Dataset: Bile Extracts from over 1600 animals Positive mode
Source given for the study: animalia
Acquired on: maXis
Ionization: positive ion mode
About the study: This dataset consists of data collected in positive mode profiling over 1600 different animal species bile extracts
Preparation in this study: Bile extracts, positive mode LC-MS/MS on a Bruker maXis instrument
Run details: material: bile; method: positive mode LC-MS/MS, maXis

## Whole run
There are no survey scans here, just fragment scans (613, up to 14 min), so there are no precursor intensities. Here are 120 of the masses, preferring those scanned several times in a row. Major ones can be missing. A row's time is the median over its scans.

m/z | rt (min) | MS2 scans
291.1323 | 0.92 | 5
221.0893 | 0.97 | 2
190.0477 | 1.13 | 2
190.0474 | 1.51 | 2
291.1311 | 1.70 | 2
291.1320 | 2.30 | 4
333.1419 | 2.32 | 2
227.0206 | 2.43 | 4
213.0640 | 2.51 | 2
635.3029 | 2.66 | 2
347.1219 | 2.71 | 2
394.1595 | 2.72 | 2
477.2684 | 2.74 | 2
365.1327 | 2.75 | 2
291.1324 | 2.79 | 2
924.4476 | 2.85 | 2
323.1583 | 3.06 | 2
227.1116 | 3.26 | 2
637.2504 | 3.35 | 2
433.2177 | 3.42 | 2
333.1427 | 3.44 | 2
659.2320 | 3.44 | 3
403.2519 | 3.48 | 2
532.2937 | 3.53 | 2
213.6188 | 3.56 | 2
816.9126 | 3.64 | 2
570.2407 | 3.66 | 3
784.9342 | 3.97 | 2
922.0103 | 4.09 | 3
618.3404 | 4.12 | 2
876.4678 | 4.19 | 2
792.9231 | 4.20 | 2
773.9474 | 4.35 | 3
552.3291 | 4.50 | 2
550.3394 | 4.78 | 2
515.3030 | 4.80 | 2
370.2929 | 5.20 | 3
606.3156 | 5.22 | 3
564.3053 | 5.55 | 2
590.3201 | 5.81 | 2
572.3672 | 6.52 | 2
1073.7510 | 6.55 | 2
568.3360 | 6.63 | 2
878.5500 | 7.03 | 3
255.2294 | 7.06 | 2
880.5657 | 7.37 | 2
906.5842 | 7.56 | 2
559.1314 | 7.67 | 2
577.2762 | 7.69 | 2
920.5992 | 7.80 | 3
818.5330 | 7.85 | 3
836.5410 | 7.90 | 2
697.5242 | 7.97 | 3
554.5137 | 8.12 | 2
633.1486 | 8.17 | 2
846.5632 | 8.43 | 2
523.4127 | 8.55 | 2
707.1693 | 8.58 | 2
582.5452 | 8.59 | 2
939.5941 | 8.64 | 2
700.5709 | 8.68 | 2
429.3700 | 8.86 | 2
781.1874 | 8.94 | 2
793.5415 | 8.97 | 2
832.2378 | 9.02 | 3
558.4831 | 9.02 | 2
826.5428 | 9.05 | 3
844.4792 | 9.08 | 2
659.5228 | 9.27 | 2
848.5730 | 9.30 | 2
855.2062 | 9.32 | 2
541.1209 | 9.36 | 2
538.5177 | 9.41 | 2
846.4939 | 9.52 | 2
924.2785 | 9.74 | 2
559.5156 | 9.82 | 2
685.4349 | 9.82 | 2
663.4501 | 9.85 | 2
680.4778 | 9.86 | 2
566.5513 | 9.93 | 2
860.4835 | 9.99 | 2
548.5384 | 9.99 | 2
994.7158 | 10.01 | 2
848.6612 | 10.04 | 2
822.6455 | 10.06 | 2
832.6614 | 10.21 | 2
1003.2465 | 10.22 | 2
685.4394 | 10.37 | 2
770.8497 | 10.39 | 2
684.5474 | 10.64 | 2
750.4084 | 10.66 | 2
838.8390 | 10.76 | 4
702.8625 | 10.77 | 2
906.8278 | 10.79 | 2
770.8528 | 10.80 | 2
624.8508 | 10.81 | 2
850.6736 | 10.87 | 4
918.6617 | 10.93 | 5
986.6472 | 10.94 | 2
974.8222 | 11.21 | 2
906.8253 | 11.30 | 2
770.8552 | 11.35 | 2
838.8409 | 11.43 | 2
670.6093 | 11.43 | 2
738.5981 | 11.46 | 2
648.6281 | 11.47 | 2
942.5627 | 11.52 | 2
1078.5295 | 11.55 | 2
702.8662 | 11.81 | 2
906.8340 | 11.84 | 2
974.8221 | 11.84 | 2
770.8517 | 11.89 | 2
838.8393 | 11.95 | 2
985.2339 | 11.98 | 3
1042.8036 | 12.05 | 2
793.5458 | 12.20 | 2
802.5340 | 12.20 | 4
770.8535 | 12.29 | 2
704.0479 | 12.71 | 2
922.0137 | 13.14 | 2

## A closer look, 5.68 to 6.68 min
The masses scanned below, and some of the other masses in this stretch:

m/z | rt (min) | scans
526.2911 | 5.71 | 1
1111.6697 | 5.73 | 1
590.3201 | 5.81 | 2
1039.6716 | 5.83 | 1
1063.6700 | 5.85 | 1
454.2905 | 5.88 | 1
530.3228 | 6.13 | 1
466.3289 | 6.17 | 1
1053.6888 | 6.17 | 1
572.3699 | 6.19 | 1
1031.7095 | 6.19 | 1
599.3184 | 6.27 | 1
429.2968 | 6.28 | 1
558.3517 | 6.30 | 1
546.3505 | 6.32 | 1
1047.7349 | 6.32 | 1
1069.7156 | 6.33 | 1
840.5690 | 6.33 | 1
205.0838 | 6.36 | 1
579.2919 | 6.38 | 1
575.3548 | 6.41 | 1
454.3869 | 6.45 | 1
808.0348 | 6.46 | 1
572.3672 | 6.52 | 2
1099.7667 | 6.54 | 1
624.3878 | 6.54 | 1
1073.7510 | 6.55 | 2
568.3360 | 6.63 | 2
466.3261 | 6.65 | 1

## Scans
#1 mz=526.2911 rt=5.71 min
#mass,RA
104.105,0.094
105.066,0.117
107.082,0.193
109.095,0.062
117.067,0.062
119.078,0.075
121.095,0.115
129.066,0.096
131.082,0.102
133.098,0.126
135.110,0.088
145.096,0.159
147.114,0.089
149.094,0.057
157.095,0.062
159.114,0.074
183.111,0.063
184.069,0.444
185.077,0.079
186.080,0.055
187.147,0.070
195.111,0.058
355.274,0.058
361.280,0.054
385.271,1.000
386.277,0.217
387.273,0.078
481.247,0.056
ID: The ion is C27H45NO7P+.

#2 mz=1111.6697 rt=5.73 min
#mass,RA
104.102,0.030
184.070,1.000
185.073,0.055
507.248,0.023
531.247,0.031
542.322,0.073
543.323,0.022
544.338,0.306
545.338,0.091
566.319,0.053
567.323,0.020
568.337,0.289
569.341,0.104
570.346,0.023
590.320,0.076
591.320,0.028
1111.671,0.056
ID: Ion formula probably C56H100N2NaO14P2+. What was isolated is the M+2 isotope of that ion. (p = 0.58)

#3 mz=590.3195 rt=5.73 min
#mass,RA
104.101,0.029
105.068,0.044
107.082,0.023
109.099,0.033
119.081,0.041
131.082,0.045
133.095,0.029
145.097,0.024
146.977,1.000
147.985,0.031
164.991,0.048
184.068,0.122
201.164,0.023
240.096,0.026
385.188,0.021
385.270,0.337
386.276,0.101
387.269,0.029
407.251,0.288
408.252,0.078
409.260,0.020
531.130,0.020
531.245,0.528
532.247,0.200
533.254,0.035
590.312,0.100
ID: The ion is C30H50NNaO7P+. (p = 0.94).
Peak assignments:
- 164.991 C2H7NaO5P+
- 386.276 C19H42NNaO3P+
- 531.245 C27H41NaO7P+ (loss of C3H9N)

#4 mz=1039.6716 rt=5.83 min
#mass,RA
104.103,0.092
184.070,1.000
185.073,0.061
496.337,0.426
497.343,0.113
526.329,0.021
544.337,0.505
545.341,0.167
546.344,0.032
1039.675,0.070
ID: Probably LPC 18:2, C26H50NO7P, as [2M+H]+. Another ion of the same compound would help confirm this. (p = 0.78)

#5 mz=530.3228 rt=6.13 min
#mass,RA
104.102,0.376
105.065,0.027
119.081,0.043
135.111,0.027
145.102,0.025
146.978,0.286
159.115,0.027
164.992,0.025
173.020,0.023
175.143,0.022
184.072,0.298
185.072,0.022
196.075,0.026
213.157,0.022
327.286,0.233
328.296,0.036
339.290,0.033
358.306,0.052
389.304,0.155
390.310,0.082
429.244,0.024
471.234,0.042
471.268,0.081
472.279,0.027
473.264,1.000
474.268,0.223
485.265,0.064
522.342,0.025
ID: The ion is C27H49NO7P+. (p = 0.97). Class: Glycerophospholipids. This scan alone may not settle the call.
Peak assignments:
- 327.286 C20H39O3+
- 389.304 C25H41O3+
- 390.310 C21H45NO3P+
- 473.264 C24H42O7P+ (loss of C3H7N)
- 485.265 C25H42O7P+ (loss of C2H7N)

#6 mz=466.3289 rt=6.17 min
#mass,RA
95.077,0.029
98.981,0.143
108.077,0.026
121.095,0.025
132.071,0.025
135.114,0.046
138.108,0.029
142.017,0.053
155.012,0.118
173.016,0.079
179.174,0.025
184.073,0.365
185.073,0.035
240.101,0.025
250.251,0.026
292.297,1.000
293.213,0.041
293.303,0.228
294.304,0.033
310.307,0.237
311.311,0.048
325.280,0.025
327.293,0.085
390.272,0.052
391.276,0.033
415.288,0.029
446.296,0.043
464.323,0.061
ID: Probably LPE O-18:1, C23H48NO6P, as [M+H]+. (p = 0.86).
Peak assignments:
- 292.297 C20H38N+
- 310.307 C20H40NO+

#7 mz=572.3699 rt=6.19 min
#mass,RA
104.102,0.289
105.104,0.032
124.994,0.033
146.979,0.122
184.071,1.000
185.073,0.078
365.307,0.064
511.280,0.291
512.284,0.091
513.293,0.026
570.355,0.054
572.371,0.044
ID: The ion is C30H55NO7P+. This scan alone may not settle the call.

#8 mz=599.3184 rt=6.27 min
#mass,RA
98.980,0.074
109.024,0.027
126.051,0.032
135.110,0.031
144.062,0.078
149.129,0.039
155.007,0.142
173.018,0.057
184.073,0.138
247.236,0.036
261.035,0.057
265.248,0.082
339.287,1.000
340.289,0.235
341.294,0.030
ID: C27H52O12P+; most likely C27H51O12P as [M+H]+. No structure assigned. (p = 0.92). Class: Glycerophospholipids. This scan alone may not settle the call.
Peak assignments:
- 339.287 C21H39O3+

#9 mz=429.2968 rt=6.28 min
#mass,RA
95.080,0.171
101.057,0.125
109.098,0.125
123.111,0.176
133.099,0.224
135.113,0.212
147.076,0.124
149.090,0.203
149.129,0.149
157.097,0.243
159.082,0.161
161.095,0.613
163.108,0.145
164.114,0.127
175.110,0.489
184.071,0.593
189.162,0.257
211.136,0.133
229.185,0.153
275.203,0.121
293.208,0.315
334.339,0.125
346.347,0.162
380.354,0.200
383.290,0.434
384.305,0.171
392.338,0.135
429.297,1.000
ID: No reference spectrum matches. Tentative formulas, best first: C25H42NaO4+, score 0.15. Neutral losses: CH2O2 to 383.290.

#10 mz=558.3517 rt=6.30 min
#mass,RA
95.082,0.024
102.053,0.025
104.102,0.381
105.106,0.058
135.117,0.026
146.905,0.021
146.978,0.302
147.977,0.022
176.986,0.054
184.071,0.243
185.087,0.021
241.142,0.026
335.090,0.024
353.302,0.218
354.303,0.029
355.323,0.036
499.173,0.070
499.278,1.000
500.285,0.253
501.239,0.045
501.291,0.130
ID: A weak lead: LPC 19:1, C27H54NO7P, [M+Na]+. (p = 0.60).
Peak assignments:
- 499.278 C24H45NaO7P+ (loss of C3H9N)
- 501.291 C24H47NaO7P+ (loss of C3H7N)

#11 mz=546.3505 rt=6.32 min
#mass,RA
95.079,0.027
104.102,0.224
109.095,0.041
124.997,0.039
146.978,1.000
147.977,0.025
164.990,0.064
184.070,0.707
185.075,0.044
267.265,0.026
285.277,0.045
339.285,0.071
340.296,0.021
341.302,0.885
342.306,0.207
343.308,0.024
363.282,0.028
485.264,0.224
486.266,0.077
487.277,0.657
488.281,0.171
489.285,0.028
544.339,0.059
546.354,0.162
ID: Level 3: C26H54NO7P | [M+Na]+ | LPC 18:0 or isomer.
Peak assignments:
- 341.302 C21H41O3+
- 487.277 C23H45NaO7P+ (loss of C3H9N)
- 546.354 precursor

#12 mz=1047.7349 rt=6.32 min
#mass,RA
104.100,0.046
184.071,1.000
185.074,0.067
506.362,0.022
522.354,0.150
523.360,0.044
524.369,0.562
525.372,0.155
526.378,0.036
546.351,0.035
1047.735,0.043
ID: Appears at about the same time as scan 11, and the two masses fit one molecule, C26H54NO7P, as [M+Na]+ there and [2M+H]+ here. That would make the ion C52H109N2O14P2+.

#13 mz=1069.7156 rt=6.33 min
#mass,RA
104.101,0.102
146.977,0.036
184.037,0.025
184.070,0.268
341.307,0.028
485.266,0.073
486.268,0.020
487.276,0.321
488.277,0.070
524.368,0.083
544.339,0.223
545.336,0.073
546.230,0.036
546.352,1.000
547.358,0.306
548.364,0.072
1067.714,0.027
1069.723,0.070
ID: Comes out with scan 11, and the two masses fit one molecule, C26H54NO7P, as [M+Na]+ there and [2M+Na]+ here. So this ion is probably C52H108N2NaO14P2+.

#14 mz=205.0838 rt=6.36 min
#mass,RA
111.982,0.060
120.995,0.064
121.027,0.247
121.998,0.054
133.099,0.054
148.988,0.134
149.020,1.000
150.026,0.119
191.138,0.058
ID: The ion is C12H13O3+. This scan alone may not settle the call. Much of the strong signal is not assigned to this ion.

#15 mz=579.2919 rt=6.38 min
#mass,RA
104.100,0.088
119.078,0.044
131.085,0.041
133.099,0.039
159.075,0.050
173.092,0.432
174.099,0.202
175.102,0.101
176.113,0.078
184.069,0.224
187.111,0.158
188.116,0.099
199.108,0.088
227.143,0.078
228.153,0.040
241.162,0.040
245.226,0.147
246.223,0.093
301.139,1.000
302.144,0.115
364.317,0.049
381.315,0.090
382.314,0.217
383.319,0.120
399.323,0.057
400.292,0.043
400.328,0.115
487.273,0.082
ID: Ion formula probably C32H44NaO8+. This scan alone may not settle the call. (p = 0.75).
Peak assignments:
- 131.085 C10H11+
- 173.092 C10H14NaO+
- 187.111 C13H15O+
- 199.108 C12H16NaO+
- 227.143 C16H19O+
- 245.226 C18H29+
- 301.139 C16H22NaO4+

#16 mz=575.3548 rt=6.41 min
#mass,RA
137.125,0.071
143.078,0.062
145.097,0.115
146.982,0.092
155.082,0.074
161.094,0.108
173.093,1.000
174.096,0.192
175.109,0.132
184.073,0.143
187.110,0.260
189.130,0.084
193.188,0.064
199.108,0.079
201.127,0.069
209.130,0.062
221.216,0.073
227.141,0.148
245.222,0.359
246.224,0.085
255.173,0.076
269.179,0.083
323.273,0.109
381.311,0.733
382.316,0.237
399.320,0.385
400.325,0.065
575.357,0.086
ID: Ion formula probably C33H51O8+. Another ion of the same compound would help confirm this. Much of the strong signal is not assigned to this ion.

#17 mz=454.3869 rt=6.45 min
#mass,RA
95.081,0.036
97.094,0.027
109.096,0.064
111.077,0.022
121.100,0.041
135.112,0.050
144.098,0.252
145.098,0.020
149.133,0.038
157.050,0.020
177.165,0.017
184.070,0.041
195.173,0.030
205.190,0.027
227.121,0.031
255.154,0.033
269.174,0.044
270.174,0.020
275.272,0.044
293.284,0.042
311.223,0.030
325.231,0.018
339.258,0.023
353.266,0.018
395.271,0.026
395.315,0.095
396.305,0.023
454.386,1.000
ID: The ion is C27H52NO4+.

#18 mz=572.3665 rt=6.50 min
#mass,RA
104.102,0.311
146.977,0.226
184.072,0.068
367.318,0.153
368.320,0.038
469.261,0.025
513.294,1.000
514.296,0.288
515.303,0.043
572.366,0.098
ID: C28H56NNaO7P+; most likely C28H56NO7P as [M+Na]+. No structure assigned. This scan alone may not settle the call. (p = 0.75).
Peak assignments:
- 513.294 C25H47NaO7P+ (loss of C3H9N)
- 572.366 precursor

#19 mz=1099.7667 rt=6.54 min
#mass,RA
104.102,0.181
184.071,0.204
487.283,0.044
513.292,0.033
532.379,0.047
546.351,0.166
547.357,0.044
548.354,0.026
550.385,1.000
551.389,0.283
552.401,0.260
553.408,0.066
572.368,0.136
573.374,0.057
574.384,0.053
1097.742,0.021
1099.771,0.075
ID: Elutes with scan 18, and the two masses fit one molecule, C28H56NO7P, as [M+Na]+ there and [2M+H]+ here. That would make the ion C56H113N2O14P2+.

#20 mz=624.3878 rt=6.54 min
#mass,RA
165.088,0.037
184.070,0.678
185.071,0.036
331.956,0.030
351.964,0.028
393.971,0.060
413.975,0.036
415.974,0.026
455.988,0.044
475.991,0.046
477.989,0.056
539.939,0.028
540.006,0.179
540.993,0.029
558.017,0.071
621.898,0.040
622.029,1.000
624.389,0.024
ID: Ion formula probably C30H59NO10P+. Much of the strong signal is not assigned to this ion.

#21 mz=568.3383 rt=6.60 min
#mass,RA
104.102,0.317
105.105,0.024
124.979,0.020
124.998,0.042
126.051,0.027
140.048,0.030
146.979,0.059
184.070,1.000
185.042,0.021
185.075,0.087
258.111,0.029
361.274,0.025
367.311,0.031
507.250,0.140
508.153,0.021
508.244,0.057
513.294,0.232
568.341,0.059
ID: The ion is C30H51NO7P+.

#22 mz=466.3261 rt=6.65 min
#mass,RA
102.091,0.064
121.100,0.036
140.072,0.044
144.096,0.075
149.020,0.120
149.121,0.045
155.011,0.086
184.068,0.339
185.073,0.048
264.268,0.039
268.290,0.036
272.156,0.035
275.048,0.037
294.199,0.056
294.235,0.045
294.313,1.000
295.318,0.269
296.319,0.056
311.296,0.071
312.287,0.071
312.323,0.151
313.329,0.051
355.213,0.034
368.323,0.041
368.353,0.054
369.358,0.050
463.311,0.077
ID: C23H49NO6P+; most likely C23H48NO6P as [M+H]+. No structure assigned. (p = 0.93). Class: Glycerophospholipids.
Peak assignments:
- 102.091 C5H12NO+
- 140.072 C7H10NO2+
- 294.313 C20H40N+
- 311.296 C20H39O2+
- 312.287 C19H38NO2+
- 312.323 C20H42NO+
- 368.353 C23H46NO2+ (loss of H3PO4)

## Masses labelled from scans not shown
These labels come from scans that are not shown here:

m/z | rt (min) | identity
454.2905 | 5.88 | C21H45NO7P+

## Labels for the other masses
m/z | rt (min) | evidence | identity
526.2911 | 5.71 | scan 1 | probably C27H45NO7P+
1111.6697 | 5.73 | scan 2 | perhaps an isotope peak of C56H100N2NaO14P2+
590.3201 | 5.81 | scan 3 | C30H50NNaO7P+
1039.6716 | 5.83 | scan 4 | likely LPC 18:2, C26H50NO7P [2M+H]+
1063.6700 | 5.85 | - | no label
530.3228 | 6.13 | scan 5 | probably C27H49NO7P+
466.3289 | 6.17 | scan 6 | likely LPE O-18:1, C23H48NO6P [M+H]+
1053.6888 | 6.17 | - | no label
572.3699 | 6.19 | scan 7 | probably C30H55NO7P+
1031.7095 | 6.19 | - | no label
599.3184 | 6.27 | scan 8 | probably C27H51O12P [M+H]+
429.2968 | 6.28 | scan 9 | no label
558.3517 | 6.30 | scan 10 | tentatively LPC 19:1, C27H54NO7P [M+Na]+
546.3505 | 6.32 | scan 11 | tentatively LPC 18:0 or an isomer, C26H54NO7P [M+Na]+
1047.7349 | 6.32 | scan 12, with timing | probably [2M+H]+ of the molecule that gives 546.3505 (tentatively LPC 18:0 or an isomer)
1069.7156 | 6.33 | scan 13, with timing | probably [2M+Na]+ of the molecule that gives 546.3505 (tentatively LPC 18:0 or an isomer)
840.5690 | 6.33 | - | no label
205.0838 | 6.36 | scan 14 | probably C12H13O3+ (the spectrum may be mixed)
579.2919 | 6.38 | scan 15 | tentatively C32H44NaO8+
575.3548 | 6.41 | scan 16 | tentatively C33H51O8+ (the spectrum may be mixed)
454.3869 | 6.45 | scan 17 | probably C27H52NO4+
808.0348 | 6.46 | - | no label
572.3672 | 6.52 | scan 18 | probably C28H56NO7P [M+Na]+
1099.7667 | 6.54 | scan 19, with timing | probably [2M+H]+ of the molecule that gives 572.3672 (C28H56NO7P)
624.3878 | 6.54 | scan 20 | tentatively C30H59NO10P+ (the spectrum may be mixed)
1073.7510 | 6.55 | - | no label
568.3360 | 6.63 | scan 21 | probably C30H51NO7P+
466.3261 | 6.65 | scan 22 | probably C23H48NO6P [M+H]+

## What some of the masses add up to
- At 6.32 min, 3 masses probably come from one molecule, tentatively LPC 18:0 or an isomer (C26H54NO7P): 546.3505 [M+Na]+, 1047.7349 [2M+H]+ and 1069.7156 [2M+Na]+.
- At 6.52 min, 2 masses probably come from one molecule, C28H56NO7P: 572.3672 [M+Na]+ and 1099.7667 [2M+H]+.